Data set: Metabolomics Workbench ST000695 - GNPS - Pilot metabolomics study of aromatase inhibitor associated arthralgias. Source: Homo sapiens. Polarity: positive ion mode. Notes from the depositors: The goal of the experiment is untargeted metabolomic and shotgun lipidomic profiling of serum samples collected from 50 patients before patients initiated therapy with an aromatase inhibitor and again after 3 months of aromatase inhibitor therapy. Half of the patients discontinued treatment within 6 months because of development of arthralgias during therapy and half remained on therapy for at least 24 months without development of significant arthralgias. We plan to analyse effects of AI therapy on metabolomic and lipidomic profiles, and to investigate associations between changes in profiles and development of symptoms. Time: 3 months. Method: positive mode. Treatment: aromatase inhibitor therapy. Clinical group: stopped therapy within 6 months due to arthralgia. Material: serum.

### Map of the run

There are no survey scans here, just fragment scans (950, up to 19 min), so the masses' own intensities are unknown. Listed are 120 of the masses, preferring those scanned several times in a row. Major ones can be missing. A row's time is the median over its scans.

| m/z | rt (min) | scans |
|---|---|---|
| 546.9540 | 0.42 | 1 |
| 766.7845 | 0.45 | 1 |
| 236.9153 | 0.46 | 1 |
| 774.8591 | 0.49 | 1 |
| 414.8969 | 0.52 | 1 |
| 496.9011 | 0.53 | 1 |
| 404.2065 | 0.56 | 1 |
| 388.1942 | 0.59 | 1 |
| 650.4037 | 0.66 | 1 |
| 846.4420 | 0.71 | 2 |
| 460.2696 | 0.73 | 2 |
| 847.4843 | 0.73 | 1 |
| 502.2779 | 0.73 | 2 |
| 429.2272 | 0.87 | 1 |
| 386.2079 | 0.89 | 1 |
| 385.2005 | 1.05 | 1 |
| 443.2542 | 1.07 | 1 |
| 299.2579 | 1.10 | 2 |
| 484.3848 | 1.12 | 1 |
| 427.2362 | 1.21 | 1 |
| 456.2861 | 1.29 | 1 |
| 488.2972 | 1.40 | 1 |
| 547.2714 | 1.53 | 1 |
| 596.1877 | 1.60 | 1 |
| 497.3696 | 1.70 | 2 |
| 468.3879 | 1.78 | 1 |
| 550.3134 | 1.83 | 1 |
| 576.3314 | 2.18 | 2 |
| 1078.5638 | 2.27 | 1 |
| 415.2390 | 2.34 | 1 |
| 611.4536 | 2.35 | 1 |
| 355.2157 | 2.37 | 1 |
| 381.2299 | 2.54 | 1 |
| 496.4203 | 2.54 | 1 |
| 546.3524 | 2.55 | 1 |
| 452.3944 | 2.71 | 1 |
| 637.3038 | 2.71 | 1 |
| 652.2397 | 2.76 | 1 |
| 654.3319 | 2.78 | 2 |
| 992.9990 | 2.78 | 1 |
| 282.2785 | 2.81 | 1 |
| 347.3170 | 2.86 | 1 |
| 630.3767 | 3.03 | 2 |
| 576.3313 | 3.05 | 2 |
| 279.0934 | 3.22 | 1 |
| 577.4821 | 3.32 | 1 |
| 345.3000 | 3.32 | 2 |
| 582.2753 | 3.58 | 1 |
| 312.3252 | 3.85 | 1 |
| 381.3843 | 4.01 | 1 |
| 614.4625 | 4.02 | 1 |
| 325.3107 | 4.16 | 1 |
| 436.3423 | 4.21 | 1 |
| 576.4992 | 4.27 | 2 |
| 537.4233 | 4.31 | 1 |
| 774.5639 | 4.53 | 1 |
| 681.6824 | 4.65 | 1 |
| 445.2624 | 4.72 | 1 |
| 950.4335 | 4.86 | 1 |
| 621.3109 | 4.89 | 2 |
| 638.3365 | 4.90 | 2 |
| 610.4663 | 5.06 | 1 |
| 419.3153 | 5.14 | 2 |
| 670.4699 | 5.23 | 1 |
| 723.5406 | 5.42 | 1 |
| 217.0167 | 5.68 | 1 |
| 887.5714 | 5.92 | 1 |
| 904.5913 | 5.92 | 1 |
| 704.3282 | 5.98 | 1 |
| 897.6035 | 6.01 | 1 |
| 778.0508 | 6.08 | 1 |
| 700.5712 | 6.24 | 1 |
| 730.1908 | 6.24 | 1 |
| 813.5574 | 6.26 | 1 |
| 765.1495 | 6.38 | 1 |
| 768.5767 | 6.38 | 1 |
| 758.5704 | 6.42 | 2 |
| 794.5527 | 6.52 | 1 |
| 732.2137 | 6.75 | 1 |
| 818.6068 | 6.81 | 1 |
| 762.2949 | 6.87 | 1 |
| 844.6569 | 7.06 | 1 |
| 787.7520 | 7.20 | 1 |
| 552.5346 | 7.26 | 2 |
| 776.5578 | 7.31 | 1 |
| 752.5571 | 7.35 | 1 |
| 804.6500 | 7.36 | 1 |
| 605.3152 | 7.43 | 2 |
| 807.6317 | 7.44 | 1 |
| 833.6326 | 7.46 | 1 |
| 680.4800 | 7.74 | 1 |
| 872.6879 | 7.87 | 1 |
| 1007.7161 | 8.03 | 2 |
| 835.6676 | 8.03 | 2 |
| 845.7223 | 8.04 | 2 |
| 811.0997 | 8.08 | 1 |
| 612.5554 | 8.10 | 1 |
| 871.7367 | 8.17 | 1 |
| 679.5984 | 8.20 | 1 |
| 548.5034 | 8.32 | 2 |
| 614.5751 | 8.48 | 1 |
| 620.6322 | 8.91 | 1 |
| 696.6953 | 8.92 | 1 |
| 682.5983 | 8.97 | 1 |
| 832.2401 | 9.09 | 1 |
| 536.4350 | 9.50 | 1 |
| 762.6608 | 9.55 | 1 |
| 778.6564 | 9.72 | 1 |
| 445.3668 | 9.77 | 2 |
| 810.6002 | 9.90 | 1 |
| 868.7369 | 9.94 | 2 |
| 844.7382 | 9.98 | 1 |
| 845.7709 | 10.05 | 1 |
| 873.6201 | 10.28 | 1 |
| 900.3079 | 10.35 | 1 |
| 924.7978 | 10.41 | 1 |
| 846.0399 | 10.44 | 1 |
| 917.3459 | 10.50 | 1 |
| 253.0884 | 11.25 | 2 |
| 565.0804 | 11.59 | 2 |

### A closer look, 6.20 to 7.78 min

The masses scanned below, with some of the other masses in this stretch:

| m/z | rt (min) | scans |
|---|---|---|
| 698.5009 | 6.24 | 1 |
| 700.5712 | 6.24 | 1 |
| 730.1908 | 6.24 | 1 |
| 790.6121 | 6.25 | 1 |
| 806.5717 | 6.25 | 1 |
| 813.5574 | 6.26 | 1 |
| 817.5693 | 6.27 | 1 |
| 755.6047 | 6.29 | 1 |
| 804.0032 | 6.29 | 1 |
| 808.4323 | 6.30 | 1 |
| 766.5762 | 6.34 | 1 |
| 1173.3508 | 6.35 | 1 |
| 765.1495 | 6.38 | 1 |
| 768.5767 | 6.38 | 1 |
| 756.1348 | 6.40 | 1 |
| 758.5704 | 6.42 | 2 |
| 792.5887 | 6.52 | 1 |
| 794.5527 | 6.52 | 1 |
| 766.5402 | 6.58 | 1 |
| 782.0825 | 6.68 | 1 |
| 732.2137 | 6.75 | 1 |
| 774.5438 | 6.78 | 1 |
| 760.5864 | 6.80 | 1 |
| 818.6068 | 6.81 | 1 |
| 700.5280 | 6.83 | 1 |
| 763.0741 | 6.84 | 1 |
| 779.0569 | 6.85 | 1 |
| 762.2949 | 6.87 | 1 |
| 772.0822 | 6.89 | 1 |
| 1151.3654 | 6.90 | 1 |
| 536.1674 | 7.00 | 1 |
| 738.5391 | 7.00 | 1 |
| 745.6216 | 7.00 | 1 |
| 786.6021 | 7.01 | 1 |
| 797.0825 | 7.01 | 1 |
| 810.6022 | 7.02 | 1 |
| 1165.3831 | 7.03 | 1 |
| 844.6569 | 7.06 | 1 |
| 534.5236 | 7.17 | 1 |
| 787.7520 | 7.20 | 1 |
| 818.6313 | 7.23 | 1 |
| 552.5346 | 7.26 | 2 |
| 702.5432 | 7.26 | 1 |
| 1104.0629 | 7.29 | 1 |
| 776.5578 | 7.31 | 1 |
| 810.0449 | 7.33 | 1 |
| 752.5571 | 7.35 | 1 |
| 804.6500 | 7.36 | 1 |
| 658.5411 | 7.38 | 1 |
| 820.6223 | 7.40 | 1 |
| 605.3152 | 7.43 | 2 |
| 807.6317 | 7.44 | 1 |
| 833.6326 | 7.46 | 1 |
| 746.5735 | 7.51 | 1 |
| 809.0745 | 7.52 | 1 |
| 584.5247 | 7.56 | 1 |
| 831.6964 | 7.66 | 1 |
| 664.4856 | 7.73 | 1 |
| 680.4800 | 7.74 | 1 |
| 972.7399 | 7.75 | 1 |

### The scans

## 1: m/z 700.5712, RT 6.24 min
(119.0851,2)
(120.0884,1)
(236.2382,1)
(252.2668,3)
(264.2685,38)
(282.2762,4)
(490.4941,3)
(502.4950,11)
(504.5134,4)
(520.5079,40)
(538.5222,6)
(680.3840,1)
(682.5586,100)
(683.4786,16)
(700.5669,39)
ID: Peaks explained: 682.5586 C40H76NO7+, 538.5222 C34H68NO3+, 520.5079 C34H66NO2+, 502.4950 C34H64NO+, 264.2685 C18H34N+. HexCer 18:1;O2/16:0, C40H77NO8, [M+H]+; hexosylceramide by its class-specific fragments.

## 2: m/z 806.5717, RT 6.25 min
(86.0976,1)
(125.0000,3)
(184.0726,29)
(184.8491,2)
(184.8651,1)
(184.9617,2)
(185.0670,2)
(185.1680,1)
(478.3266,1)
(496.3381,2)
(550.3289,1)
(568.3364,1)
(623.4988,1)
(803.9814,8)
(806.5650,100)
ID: Assigned product ions: 550.3289 C30H49NO6P+, 496.3381 C24H51NO7P+, 184.0726 C5H15NO4P+, 125.0000 C2H6O4P+. Level 3: PC 38:6 | C46H80NO8P | [M+H]+.

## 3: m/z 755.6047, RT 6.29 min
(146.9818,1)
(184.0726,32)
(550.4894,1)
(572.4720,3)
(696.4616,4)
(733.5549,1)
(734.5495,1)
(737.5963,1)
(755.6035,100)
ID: Assigned ions: 737.5963 C43H82N2O5P+, 184.0726 C5H15NO4P+. Level 3: SM 38:3;O2 | C43H83N2O6P | [M+H]+.

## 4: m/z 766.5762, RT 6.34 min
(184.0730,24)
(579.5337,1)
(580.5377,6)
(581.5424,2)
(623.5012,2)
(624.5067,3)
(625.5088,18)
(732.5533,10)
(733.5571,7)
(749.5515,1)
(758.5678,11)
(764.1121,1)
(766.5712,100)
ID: ether phosphatidylcholine; PC O-36:5; C44H80NO7P; [M+H]+.

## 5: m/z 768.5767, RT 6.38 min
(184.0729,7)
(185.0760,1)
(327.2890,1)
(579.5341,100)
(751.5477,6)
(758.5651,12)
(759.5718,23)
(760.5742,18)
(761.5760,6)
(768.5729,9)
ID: Fragments are those of a phosphatidylglycerol (or its isomer BMP). Mass fits PG 34:0, C40H79O10P, as [M+NH4]+. Only the total of carbons and double bonds is known.

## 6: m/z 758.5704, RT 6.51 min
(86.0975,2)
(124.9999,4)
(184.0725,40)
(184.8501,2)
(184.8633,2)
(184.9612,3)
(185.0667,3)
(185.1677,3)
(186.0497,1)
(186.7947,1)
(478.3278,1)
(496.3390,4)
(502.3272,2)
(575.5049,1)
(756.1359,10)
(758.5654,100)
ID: Assigned ions: 184.0725 C5H15NO4P+, 124.9999 C2H6O4P+. PC 34:2, C42H80NO8P, [M+H]+; phosphatidylcholine by its class-specific fragments.

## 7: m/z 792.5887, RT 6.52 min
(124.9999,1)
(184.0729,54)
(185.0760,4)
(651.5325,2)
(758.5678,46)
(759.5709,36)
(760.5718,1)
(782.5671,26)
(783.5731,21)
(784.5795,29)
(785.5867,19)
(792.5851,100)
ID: Level 3: PC O-38:6 | C46H82NO7P | [M+H]+.

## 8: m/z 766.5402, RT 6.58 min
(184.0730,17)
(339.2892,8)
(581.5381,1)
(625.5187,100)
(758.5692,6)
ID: Ion formula C43H77NO8P+; adduct and structure open. Class: Glycerophospholipids.

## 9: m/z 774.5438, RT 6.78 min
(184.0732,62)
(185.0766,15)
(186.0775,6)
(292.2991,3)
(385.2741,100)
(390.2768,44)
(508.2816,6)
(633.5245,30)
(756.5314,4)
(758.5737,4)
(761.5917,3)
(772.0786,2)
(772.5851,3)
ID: Ion formula C45H77NO7P+; adduct and structure open. Class: Glycerophospholipids.

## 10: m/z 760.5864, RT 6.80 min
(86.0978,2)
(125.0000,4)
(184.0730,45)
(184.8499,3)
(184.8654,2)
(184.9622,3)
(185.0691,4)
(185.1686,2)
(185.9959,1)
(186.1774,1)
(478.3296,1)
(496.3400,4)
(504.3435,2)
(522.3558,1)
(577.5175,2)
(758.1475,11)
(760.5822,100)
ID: Peaks explained: 496.3400 C24H51NO7P+, 184.0730 C5H15NO4P+, 125.0000 C2H6O4P+. Lipid: PC 34:1 (C42H82NO8P, [M+H]+). Only the total of carbons and double bonds is known.

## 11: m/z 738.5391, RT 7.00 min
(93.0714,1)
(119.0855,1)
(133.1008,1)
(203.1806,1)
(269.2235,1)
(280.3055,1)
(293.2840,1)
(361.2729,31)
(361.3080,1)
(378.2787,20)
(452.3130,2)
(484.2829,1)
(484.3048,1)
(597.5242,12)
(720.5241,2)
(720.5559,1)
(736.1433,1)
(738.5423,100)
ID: Assigned ions: 597.5242 C40H69O3+, 484.2829 C25H43NO6P+, 452.3130 C22H47NO6P+, 361.2729 C23H37O3+, 293.2840 C20H37O+, 203.1806 C15H23+. Likely formula C42H76NO7P ([M+H]+, ion C42H77NO7P+). Class: Glycerophospholipids.

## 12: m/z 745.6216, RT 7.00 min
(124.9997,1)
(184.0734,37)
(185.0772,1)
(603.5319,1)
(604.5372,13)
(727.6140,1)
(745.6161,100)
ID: Lipid: SM 37:1;O2 (C42H85N2O6P, [M+H]+).

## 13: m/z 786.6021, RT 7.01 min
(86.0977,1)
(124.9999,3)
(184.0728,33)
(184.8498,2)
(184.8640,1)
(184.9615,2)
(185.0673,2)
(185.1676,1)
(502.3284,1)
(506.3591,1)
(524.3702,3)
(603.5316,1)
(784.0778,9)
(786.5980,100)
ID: Assigned ions: 524.3702 C26H55NO7P+, 184.0728 C5H15NO4P+, 124.9999 C2H6O4P+. Fragments are those of a phosphatidylcholine. Mass fits PC 36:2, C44H84NO8P, as [M+H]+.

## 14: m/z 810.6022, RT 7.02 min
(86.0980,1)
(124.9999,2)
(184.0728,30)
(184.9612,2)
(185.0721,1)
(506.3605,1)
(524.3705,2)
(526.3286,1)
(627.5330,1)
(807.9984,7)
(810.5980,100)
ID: Lipid: PC 38:4 (C46H84NO8P, [M+H]+).

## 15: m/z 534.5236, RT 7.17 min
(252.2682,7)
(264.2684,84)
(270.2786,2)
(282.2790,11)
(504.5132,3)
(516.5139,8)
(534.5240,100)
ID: Ion formula C35H68NO2+; adduct and structure open. Class: Sphingolipids.

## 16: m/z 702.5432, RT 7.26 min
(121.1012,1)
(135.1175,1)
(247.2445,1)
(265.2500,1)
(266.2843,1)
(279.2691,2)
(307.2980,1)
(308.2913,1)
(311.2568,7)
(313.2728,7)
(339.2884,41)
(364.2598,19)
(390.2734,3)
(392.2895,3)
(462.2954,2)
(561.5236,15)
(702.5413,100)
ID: Likely formula C39H76NO7P ([M+H]+, ion C39H77NO7P+). Class: Glycerophospholipids.

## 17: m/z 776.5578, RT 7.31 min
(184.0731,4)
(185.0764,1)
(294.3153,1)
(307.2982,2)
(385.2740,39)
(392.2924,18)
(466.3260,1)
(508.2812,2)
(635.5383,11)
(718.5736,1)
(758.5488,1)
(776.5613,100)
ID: Ion formula C45H79NO7P+; adduct and structure open. Class: Glycerophospholipids.

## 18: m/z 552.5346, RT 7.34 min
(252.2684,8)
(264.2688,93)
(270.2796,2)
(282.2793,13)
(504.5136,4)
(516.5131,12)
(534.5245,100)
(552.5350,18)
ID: [M+H]+ of Cer 18:1;O2/17:0, C35H69NO3 (rule-based lipid annotation).

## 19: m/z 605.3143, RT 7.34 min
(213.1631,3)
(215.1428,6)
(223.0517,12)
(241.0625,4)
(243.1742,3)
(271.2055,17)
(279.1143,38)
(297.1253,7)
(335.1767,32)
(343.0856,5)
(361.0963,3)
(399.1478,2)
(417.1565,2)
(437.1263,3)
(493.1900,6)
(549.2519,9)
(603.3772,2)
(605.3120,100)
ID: Fragments: 279.1143 C15H20O3P+, 271.2055 C19H27O+, 223.0517 C11H12O3P+, 215.1428 C15H19O+. Tentative: Bis (2,4-di-tert-butylphenyl) pentaerythritol diphosphite (C33H50O6P2, [M+H]+), CC(C)(C)c1ccc(OP2OCC3(CO2)COP(Oc2ccc(C(C)(C)C)cc2C(C)(C)C)OC3)c(C(C)(C)C)c1, or a close isomer.

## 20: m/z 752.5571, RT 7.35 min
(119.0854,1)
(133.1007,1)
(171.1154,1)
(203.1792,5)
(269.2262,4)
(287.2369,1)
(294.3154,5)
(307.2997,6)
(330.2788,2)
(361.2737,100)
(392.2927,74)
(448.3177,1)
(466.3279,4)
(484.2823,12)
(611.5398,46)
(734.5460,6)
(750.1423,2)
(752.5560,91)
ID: Peaks explained: 611.5398 C41H71O3+, 361.2737 C23H37O3+. [M+H]+ of PE O-38:5, C43H78NO7P.

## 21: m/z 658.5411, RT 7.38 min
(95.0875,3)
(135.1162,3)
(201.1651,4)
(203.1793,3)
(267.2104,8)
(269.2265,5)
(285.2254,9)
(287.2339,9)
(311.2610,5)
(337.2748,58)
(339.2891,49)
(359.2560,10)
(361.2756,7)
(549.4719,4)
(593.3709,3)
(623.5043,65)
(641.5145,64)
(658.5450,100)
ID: Assigned product ions: 641.5145 C41H69O5+, 623.5043 C41H67O4+, 337.2748 C21H37O3+. Fragments are those of a diacylglycerol. Mass fits DG 38:6, C41H68O5, as [M+NH4]+.

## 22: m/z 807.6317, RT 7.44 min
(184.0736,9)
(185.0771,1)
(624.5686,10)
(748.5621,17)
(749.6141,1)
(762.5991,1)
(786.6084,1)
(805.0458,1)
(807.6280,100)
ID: [M+Na]+ of SM 40:2;O2, C45H89N2O6P.

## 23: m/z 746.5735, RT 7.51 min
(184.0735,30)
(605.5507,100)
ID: Fragments: 605.5507 C39H73O4+, 184.0735 C5H15NO4P+. Ion formula C41H81NO8P+; adduct and structure open. Class: Glycerophospholipids.

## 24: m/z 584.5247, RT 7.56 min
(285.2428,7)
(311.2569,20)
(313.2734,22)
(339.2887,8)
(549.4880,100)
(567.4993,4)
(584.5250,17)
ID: Fragments are those of a diacylglycerol. Mass fits DG 32:1, C35H66O5, as [M+NH4]+. Only the total of carbons and double bonds is known.

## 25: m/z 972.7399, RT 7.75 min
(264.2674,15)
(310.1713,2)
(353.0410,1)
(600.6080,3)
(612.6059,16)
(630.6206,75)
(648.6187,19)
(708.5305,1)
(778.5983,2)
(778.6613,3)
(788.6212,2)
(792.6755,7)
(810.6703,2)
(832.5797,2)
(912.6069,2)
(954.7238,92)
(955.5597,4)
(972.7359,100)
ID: C54H101NO13, seen as [M+H]+: Hex2Cer 18:1;O2/24:1. Double-bond positions are not determined. Belongs to dihexosylceramide.

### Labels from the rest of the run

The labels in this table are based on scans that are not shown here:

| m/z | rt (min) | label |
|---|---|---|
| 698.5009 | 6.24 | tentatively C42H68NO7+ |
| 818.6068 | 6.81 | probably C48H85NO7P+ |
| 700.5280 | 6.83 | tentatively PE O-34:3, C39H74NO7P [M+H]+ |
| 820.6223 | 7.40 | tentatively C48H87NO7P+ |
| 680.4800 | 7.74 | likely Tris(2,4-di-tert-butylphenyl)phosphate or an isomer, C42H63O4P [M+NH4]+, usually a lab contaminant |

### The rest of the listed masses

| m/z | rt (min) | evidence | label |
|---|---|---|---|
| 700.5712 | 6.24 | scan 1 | HexCer 18:1;O2/16:0, C40H77NO8 [M+H]+ |
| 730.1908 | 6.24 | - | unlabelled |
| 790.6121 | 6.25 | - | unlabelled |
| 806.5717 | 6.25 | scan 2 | PC 38:6, C46H80NO8P [M+H]+ |
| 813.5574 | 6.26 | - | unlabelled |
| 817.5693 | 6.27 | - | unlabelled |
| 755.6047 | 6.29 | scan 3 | SM 38:3;O2, C43H83N2O6P [M+H]+ |
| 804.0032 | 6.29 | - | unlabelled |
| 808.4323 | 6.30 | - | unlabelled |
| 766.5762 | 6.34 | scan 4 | PC O-36:5, C44H80NO7P [M+H]+ |
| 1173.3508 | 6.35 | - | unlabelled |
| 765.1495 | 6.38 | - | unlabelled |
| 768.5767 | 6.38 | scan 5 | PG 34:0 or its isomer BMP, C40H79O10P [M+NH4]+ |
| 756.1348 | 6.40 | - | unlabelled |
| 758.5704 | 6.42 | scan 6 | PC 34:2, C42H80NO8P [M+H]+ |
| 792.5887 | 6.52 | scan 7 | PC O-38:6, C46H82NO7P [M+H]+ |
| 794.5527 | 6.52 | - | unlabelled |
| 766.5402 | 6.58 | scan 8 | C43H77NO8P+ |
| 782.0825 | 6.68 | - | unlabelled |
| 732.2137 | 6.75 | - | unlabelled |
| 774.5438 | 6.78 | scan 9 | C45H77NO7P+ |
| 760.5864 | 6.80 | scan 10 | PC 34:1, C42H82NO8P [M+H]+ |
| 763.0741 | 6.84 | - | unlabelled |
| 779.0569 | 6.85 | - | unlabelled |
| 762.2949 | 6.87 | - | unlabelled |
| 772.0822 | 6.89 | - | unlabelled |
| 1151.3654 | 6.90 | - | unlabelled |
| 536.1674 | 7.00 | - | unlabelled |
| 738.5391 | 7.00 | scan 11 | probably C42H76NO7P [M+H]+ |
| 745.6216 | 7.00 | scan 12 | SM 37:1;O2, C42H85N2O6P [M+H]+ |
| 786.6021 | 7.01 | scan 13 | PC 36:2, C44H84NO8P [M+H]+ |
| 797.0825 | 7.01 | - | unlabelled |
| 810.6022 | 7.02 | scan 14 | PC 38:4, C46H84NO8P [M+H]+ |
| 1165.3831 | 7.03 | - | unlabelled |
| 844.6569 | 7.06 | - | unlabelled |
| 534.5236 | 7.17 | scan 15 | C35H68NO2+ |
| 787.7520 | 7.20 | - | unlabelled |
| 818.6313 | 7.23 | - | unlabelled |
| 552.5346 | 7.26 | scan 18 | Cer 18:1;O2/17:0, C35H69NO3 [M+H]+ |
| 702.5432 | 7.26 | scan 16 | probably C39H76NO7P [M+H]+ |
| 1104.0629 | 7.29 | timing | probably [2M+H]+ of the molecule that gives 552.5346 (Cer 18:1;O2/17:0) |
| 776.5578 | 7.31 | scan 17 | C45H79NO7P+ |
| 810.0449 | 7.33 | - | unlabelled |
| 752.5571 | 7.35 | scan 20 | PE O-38:5, C43H78NO7P [M+H]+ |
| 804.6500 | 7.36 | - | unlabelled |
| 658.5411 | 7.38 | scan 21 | DG 38:6, C41H68O5 [M+NH4]+ |
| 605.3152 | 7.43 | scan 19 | tentatively Bis (2,4-di-tert-butylphenyl) pentaerythritol diphosphite or an isomer, C33H50O6P2 [M+H]+, usually a lab contaminant |
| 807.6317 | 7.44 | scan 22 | SM 40:2;O2, C45H89N2O6P [M+Na]+ |
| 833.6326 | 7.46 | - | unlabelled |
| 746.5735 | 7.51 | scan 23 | C41H81NO8P+ |
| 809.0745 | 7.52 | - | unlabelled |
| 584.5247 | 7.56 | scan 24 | DG 32:1, C35H66O5 [M+NH4]+ |
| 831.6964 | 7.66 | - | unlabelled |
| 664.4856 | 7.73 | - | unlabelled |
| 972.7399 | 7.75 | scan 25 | putatively Hex2Cer 18:1;O2/24:1, C54H101NO13 [M+H]+ |

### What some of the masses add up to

- At 7.26 min, 2 masses probably come from one molecule, Cer 18:1;O2/17:0 (C35H69NO3): 552.5346 [M+H]+ and 1104.0629 [2M+H]+.